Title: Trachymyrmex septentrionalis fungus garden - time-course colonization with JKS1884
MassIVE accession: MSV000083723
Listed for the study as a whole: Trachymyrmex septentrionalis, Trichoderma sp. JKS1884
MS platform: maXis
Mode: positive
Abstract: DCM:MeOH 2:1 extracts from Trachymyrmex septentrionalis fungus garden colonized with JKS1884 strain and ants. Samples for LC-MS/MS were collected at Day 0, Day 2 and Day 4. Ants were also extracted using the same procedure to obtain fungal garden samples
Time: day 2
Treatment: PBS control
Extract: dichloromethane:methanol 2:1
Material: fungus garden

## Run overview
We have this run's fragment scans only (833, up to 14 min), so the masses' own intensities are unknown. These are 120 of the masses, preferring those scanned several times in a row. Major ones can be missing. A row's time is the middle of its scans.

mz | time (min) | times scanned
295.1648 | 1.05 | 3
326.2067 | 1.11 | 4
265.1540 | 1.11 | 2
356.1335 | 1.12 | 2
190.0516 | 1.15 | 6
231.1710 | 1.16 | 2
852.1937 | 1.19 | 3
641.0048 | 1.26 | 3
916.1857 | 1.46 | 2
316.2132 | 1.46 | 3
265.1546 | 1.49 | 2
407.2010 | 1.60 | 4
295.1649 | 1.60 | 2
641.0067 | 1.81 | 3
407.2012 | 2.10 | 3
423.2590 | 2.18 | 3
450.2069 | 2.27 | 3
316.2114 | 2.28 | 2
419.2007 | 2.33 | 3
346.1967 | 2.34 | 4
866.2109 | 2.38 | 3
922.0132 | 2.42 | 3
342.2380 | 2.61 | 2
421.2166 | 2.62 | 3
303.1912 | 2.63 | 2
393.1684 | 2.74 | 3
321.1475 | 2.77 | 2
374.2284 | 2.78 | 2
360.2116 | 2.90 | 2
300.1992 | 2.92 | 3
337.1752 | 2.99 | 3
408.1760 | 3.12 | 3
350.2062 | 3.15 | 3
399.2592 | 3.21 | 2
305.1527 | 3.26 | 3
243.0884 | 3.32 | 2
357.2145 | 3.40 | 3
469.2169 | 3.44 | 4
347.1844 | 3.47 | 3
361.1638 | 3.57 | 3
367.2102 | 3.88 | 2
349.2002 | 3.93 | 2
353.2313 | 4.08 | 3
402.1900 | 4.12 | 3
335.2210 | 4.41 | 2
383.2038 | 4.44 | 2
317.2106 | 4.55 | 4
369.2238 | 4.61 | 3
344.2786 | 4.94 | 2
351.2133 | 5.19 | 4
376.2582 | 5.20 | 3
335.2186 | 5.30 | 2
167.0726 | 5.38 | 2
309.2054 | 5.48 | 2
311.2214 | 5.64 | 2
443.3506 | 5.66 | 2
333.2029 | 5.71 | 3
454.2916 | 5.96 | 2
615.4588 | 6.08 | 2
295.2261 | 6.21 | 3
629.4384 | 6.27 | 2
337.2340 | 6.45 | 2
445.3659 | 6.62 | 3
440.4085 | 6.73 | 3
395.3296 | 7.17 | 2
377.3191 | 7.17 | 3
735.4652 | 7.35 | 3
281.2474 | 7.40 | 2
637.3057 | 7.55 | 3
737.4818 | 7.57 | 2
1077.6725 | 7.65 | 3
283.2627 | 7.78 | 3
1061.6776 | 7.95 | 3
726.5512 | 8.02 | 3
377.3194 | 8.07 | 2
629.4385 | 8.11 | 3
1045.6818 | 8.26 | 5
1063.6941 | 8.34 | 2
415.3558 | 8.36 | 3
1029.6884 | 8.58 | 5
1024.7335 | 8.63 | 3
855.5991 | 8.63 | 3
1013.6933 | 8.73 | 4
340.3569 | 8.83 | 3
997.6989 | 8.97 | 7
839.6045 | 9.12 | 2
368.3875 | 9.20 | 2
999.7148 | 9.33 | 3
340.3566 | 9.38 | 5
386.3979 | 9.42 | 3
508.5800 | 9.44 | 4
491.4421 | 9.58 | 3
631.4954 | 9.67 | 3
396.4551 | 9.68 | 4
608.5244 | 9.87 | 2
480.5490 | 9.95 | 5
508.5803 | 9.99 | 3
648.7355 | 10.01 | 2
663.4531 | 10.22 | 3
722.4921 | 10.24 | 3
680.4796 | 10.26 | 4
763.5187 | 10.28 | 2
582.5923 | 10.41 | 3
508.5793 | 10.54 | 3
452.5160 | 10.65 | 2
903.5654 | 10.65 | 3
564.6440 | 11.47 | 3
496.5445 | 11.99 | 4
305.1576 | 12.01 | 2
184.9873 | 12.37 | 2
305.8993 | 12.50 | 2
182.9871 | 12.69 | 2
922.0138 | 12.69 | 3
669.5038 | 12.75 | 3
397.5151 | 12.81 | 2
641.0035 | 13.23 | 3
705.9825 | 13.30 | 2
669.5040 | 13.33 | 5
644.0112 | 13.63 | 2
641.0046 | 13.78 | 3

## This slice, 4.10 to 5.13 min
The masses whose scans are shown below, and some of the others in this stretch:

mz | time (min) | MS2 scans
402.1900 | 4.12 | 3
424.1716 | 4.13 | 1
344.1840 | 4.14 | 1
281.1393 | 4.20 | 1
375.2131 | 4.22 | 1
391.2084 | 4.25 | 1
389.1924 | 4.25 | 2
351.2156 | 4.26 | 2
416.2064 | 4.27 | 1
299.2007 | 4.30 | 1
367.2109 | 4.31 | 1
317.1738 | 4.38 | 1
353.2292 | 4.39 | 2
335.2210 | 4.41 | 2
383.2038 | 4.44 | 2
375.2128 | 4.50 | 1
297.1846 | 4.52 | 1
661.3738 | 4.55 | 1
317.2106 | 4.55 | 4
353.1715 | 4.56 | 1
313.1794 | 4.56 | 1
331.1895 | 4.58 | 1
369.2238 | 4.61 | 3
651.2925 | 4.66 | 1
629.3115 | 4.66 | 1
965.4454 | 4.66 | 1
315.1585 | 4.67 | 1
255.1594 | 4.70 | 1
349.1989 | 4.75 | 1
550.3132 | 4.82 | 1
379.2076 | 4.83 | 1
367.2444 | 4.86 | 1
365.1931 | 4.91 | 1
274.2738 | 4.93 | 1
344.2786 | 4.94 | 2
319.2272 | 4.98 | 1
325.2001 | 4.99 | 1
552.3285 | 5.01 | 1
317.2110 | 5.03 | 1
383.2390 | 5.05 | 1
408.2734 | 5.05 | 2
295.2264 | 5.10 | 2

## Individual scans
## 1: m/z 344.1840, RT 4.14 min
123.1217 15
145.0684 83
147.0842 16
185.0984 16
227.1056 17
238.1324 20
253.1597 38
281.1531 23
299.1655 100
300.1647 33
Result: Ion formula probably C20H26NO4+. Some main peaks are unassigned, so the spectrum may be mixed.

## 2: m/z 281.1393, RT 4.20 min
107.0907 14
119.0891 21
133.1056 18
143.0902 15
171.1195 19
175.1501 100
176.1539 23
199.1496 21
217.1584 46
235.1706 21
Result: Ion formula probably C15H21O5+. This scan alone may not settle the call.

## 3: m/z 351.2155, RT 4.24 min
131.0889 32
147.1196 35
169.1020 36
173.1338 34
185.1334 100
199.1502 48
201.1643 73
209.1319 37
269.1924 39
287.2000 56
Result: The ion is C20H31O5+. This scan alone may not settle the call.

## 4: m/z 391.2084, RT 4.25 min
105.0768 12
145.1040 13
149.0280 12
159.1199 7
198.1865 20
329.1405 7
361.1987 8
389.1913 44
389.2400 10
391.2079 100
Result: No annotation.

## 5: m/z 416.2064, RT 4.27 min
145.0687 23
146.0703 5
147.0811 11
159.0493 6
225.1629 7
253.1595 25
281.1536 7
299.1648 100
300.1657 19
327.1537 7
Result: Ion formula probably C23H30NO6+.
Peak assignments: 147.0811: C10H11O+ | 253.1595: C18H21O+ | 281.1536: C19H21O2+ | 299.1648: C19H23O3+

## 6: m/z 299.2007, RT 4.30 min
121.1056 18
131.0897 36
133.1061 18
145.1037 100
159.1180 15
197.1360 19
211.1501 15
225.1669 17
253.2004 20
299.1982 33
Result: The ion is C20H27O2+. Some main peaks are unassigned, so the spectrum may be mixed.

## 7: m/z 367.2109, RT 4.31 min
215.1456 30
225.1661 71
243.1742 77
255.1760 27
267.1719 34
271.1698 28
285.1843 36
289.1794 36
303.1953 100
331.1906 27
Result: Ion C20H31O6+, likely [M+H]+ of C20H30O6; structure open.
Peak assignments: 215.1456: C15H19O+ | 225.1661: C17H21+ | 243.1742: C17H23O+ | 255.1760: C18H23O+ | 271.1698: C18H23O2+ | 289.1794: C18H25O3+ | 303.1953: C19H27O3+ | 331.1906: C20H27O4+

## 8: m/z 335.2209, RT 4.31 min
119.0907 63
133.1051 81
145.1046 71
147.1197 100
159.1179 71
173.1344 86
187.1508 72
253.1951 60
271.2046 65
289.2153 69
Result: Ion C20H31O4+, likely [M+H]+ of C20H30O4; structure open. Some main peaks are unassigned, so the spectrum may be mixed.

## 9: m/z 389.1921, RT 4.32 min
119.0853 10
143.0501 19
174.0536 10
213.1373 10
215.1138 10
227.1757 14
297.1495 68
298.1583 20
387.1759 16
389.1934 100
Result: Comes out with scan 7, and the two masses fit one molecule, C20H30O6, as [M+H]+ there and [M+Na]+ here. The ion is then C20H30NaO6+.
Peak assignments: 119.0853: C9H11+ | 143.0501: C10H7O+ | 298.1583: C19H22O3+• | 389.1934: C20H30NaO6+ precursor

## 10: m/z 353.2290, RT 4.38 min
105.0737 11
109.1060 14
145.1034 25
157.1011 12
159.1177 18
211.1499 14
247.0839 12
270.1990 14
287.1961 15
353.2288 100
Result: By mass alone: 159.1177 C12H15+.

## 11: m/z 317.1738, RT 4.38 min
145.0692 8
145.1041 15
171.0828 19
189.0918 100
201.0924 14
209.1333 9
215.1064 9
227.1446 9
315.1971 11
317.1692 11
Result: Ion C19H25O4+, likely [M+H]+ of C19H24O4; structure open. This scan alone may not settle the call.
Peak assignments: 189.0918: C12H13O2+ | 201.0924: C13H13O2+ | 209.1333: C16H17+ | 215.1064: C14H15O2+ | 227.1446: C16H19O+

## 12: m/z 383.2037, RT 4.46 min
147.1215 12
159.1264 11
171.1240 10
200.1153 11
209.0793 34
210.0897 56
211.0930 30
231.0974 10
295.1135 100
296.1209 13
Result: No confident match or formula.

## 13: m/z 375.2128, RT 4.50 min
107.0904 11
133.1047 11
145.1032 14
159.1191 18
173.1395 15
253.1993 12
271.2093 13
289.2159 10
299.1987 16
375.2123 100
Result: Mass differences fit C3H2O3 to 289.2159. By mass alone: 173.1395 C7H17N4O+.

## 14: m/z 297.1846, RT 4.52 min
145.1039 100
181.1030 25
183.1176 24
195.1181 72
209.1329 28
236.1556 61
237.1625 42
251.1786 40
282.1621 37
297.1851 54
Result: The ion is C20H25O2+.
Structure candidates, most likely first: 15-Hydroxy-6-en-dehydroabietic acid, CC(C)(O)c1ccc2c(c1)C=CC1C(C)(C(=O)O)CCCC21C as [M+H-H2O]+: 0.07 | C=C(C)c1ccc2c(c1)C=CC1C(C)(C(=O)O)CCCC21C as [M+H]+: 0.05 | none of these: 0.88
Peak assignments: 181.1030: C14H13+ | 183.1176: C14H15+ | 195.1181: C15H15+ | 209.1329: C16H17+ | 236.1556: C18H20+• | 282.1621: C19H22O2+• | 297.1851: C20H25O2+ precursor

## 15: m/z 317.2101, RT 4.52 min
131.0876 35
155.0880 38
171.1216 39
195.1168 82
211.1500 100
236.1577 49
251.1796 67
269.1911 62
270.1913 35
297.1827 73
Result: Ion C20H29O3+, likely [M+H]+ of C20H28O3; structure open.

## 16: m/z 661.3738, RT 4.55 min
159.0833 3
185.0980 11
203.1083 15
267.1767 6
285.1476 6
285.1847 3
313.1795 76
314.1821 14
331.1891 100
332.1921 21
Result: Ion formula probably C40H53O8+. This ion alone may not settle the call.

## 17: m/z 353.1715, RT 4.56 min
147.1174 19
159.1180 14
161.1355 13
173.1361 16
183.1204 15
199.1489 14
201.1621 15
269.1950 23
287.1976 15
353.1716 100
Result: Ion formula probably C20H26NaO4+.

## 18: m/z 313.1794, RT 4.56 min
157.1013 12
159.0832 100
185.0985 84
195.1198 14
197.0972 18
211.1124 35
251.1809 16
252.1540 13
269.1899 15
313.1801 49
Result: Ion formula probably C20H25O3+. This ion alone may not settle the call. Some main peaks are unassigned, so the spectrum may be mixed.

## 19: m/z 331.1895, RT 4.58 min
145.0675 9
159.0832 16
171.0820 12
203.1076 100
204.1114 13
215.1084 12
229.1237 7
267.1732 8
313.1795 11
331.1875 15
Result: The ion is C20H27O4+. Class: Prenol lipids.
Peak assignments: 171.0820: C12H11O+ | 203.1076: C13H15O2+ | 215.1084: C14H15O2+ | 229.1237: C15H17O2+ | 313.1795: C20H25O3+

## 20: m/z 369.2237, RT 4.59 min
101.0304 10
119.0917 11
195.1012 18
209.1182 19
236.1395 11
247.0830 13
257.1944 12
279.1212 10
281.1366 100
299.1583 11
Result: Ion formula probably C18H34NaO6+.
Peak assignments: 195.1012: C9H16NaO3+ | 281.1366: C13H22NaO5+

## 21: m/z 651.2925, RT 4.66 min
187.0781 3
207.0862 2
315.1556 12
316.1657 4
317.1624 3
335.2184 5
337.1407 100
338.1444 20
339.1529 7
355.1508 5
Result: Tentatively CC(=O)c1ccc2c(c1)C(=O)CC1C(C)(C(=O)O)CCCC21C (C19H22O4, [2M+Na]+). Class: Prenol lipids. This ion alone may not settle the call.
Peak assignments: 337.1407: C19H22NaO4+ | 355.1508: C28H19+

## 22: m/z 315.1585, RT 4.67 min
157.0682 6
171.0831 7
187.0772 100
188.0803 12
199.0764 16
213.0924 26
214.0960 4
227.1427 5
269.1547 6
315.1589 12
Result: Appears at about the same time as scan 21, and together they fit one molecule, C19H22O4, as [2M+Na]+ there and [M+H]+ here. Tentatively CC(=O)c1ccc2c(c1)C(=O)CC1C(C)(C(=O)O)CCCC21C (C19H22O4, [M+H]+). Class: Prenol lipids.
Structure candidates for C19H22O4 [M+H]+, most likely first: CC(=O)c1ccc2c(c1)C(=O)CC1C(C)(C(=O)O)CCCC21C: 0.60 | none of these: 0.40
Peak assignments: 187.0772: C12H11O2+ | 199.0764: C13H11O2+ | 213.0924: C14H13O2+ | 227.1427: C16H19O+ | 269.1547: C18H21O2+ | 315.1589: C19H23O4+ precursor

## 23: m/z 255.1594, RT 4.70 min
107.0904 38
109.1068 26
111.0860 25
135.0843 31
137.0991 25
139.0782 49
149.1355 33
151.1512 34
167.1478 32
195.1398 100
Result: Ion formula probably C14H23O4+. Some main peaks are unassigned, so the spectrum may be mixed.

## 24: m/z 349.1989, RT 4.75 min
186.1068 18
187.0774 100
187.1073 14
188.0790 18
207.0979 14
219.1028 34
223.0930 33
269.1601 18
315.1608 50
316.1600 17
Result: Ion formula probably C20H29O5+. The call may need more than this one scan.

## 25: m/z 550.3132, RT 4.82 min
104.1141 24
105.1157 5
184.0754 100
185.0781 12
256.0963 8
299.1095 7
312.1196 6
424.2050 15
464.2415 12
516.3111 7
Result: Tentatively the lipid PC 18:1;O2 (C26H50NO10P, [M+H-H2O]+).
Peak assignments: 256.0963: C8H19NO6P+ | 464.2415: C21H39NO8P+

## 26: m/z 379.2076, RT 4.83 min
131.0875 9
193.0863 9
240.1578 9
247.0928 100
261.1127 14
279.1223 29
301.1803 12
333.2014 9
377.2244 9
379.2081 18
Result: Unknown.

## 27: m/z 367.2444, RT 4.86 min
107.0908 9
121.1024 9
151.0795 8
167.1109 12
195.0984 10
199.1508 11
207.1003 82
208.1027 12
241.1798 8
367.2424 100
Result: By mass alone: 121.1024 C9H13+.

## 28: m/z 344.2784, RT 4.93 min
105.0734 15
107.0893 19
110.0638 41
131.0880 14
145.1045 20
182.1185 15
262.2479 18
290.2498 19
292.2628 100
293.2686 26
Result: The ion is C19H38NO4+.

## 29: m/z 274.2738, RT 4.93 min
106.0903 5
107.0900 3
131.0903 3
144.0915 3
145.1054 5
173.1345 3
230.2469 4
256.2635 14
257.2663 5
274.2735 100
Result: The ion is C16H36NO2+.

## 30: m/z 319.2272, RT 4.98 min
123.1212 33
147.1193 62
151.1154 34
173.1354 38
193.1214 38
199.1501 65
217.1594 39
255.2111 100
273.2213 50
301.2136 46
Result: Ion formula probably C20H31O3+. This scan alone may not settle the call.

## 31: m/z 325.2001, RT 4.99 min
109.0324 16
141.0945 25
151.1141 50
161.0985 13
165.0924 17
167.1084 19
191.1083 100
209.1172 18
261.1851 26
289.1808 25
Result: Ion C18H29O5+, likely [M+H]+ of C18H28O5; structure open.
Structure candidates for C18H28O5 [M+H]+, most likely first: CCCCCC(=O)CCC1C(=O)CC(O)C1CC=CCC(=O)O: 0.07 | CCCCC1C(=O)OC2OC3(C)CCC4C(C)CCC1C24OO3: 0.04 | none of these: 0.89
Peak assignments: 165.0924: C10H13O2+ | 167.1084: C10H15O2+ | 191.1083: C12H15O2+ | 209.1172: C12H17O3+ | 261.1851: C17H25O2+ | 289.1808: C18H25O3+

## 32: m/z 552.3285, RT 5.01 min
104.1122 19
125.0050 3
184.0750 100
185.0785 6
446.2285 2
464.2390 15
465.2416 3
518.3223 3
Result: Tentatively the lipid LPC 18:2;O2 (C26H50NO9P, [M+H]+). This scan alone may not settle the call.
Peak assignments: 184.0750: C5H15NO4P+

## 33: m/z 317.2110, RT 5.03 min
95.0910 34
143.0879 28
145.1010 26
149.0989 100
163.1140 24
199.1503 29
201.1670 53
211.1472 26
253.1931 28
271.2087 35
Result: Mass differences fit CH2O2 to 271.2087.

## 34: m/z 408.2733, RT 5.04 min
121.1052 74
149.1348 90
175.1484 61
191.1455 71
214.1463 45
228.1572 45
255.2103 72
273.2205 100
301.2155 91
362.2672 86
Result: No confident match or formula.

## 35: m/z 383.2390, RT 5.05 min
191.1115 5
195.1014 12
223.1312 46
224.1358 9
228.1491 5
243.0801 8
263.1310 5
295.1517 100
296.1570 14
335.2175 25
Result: Ranked ion formulas (unconfirmed): C16H35N2O8+, score 0.09.

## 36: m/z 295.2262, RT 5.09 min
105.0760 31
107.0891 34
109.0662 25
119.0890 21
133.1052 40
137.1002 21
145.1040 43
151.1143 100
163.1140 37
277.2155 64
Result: The ion is C18H31O3+. Some main peaks are unassigned, so the spectrum may be mixed.

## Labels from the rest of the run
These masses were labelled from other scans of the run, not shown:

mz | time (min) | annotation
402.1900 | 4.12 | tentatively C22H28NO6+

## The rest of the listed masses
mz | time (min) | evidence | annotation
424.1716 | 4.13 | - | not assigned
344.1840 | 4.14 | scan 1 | tentatively C20H26NO4+ (the spectrum may be mixed)
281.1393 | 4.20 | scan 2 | tentatively C15H21O5+
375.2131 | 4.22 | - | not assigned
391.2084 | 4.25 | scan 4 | not assigned
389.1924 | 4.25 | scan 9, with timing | probably [M+Na]+ of the molecule that gives 367.2109 (C20H30O6)
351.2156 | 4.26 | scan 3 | probably C20H31O5+
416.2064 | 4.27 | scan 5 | tentatively C23H30NO6+
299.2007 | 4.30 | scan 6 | probably C20H27O2+ (the spectrum may be mixed)
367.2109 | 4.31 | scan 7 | probably C20H30O6 [M+H]+
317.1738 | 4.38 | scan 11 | probably C19H24O4 [M+H]+
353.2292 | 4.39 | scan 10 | not assigned
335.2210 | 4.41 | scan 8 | probably C20H30O4 [M+H]+ (the spectrum may be mixed)
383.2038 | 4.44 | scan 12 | not assigned
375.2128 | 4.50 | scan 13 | not assigned
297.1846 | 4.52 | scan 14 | C20H25O2+
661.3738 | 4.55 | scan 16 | tentatively C40H53O8+
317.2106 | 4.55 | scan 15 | probably C20H28O3 [M+H]+
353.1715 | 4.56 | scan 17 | tentatively C20H26NaO4+
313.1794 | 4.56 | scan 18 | tentatively C20H25O3+ (the spectrum may be mixed)
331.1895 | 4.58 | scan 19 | C20H27O4+
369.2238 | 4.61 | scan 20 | tentatively C18H34NaO6+
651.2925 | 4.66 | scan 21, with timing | probably [2M+Na]+ of the molecule that gives 315.1585 (tentatively CC(=O)c1ccc2c(c1)C(=O)CC1C(C)(C(=O)O)CCCC21C)
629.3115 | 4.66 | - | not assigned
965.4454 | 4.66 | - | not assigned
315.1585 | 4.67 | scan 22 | tentatively CC(=O)c1ccc2c(c1)C(=O)CC1C(C)(C(=O)O)CCCC21C, C19H22O4 [M+H]+
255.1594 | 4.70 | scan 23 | tentatively C14H23O4+ (the spectrum may be mixed)
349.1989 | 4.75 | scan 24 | tentatively C20H29O5+
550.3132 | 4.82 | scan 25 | tentatively PC 18:1;O2, C26H50NO10P [M+H-H2O]+
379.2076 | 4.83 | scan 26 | not assigned
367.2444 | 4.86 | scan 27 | not assigned
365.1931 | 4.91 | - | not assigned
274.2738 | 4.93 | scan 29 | probably C16H36NO2+
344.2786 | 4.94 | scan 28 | probably C19H38NO4+
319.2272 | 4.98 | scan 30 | tentatively C20H31O3+
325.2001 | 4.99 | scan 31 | probably C18H28O5 [M+H]+
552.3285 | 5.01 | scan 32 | tentatively LPC 18:2;O2, C26H50NO9P [M+H]+
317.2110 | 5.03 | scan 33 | not assigned
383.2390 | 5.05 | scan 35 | not assigned
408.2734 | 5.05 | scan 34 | not assigned
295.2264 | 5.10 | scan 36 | probably C18H31O3+ (the spectrum may be mixed)

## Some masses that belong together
- At 4.31 min, 2 masses probably come from one molecule, C20H30O6: 367.2109 [M+H]+ and 389.1924 [M+Na]+.
- At 4.67 min, 2 masses probably come from one molecule, tentatively CC(=O)c1ccc2c(c1)C(=O)CC1C(C)(C(=O)O)CCCC21C (C19H22O4): 315.1585 [M+H]+ and 651.2925 [2M+Na]+.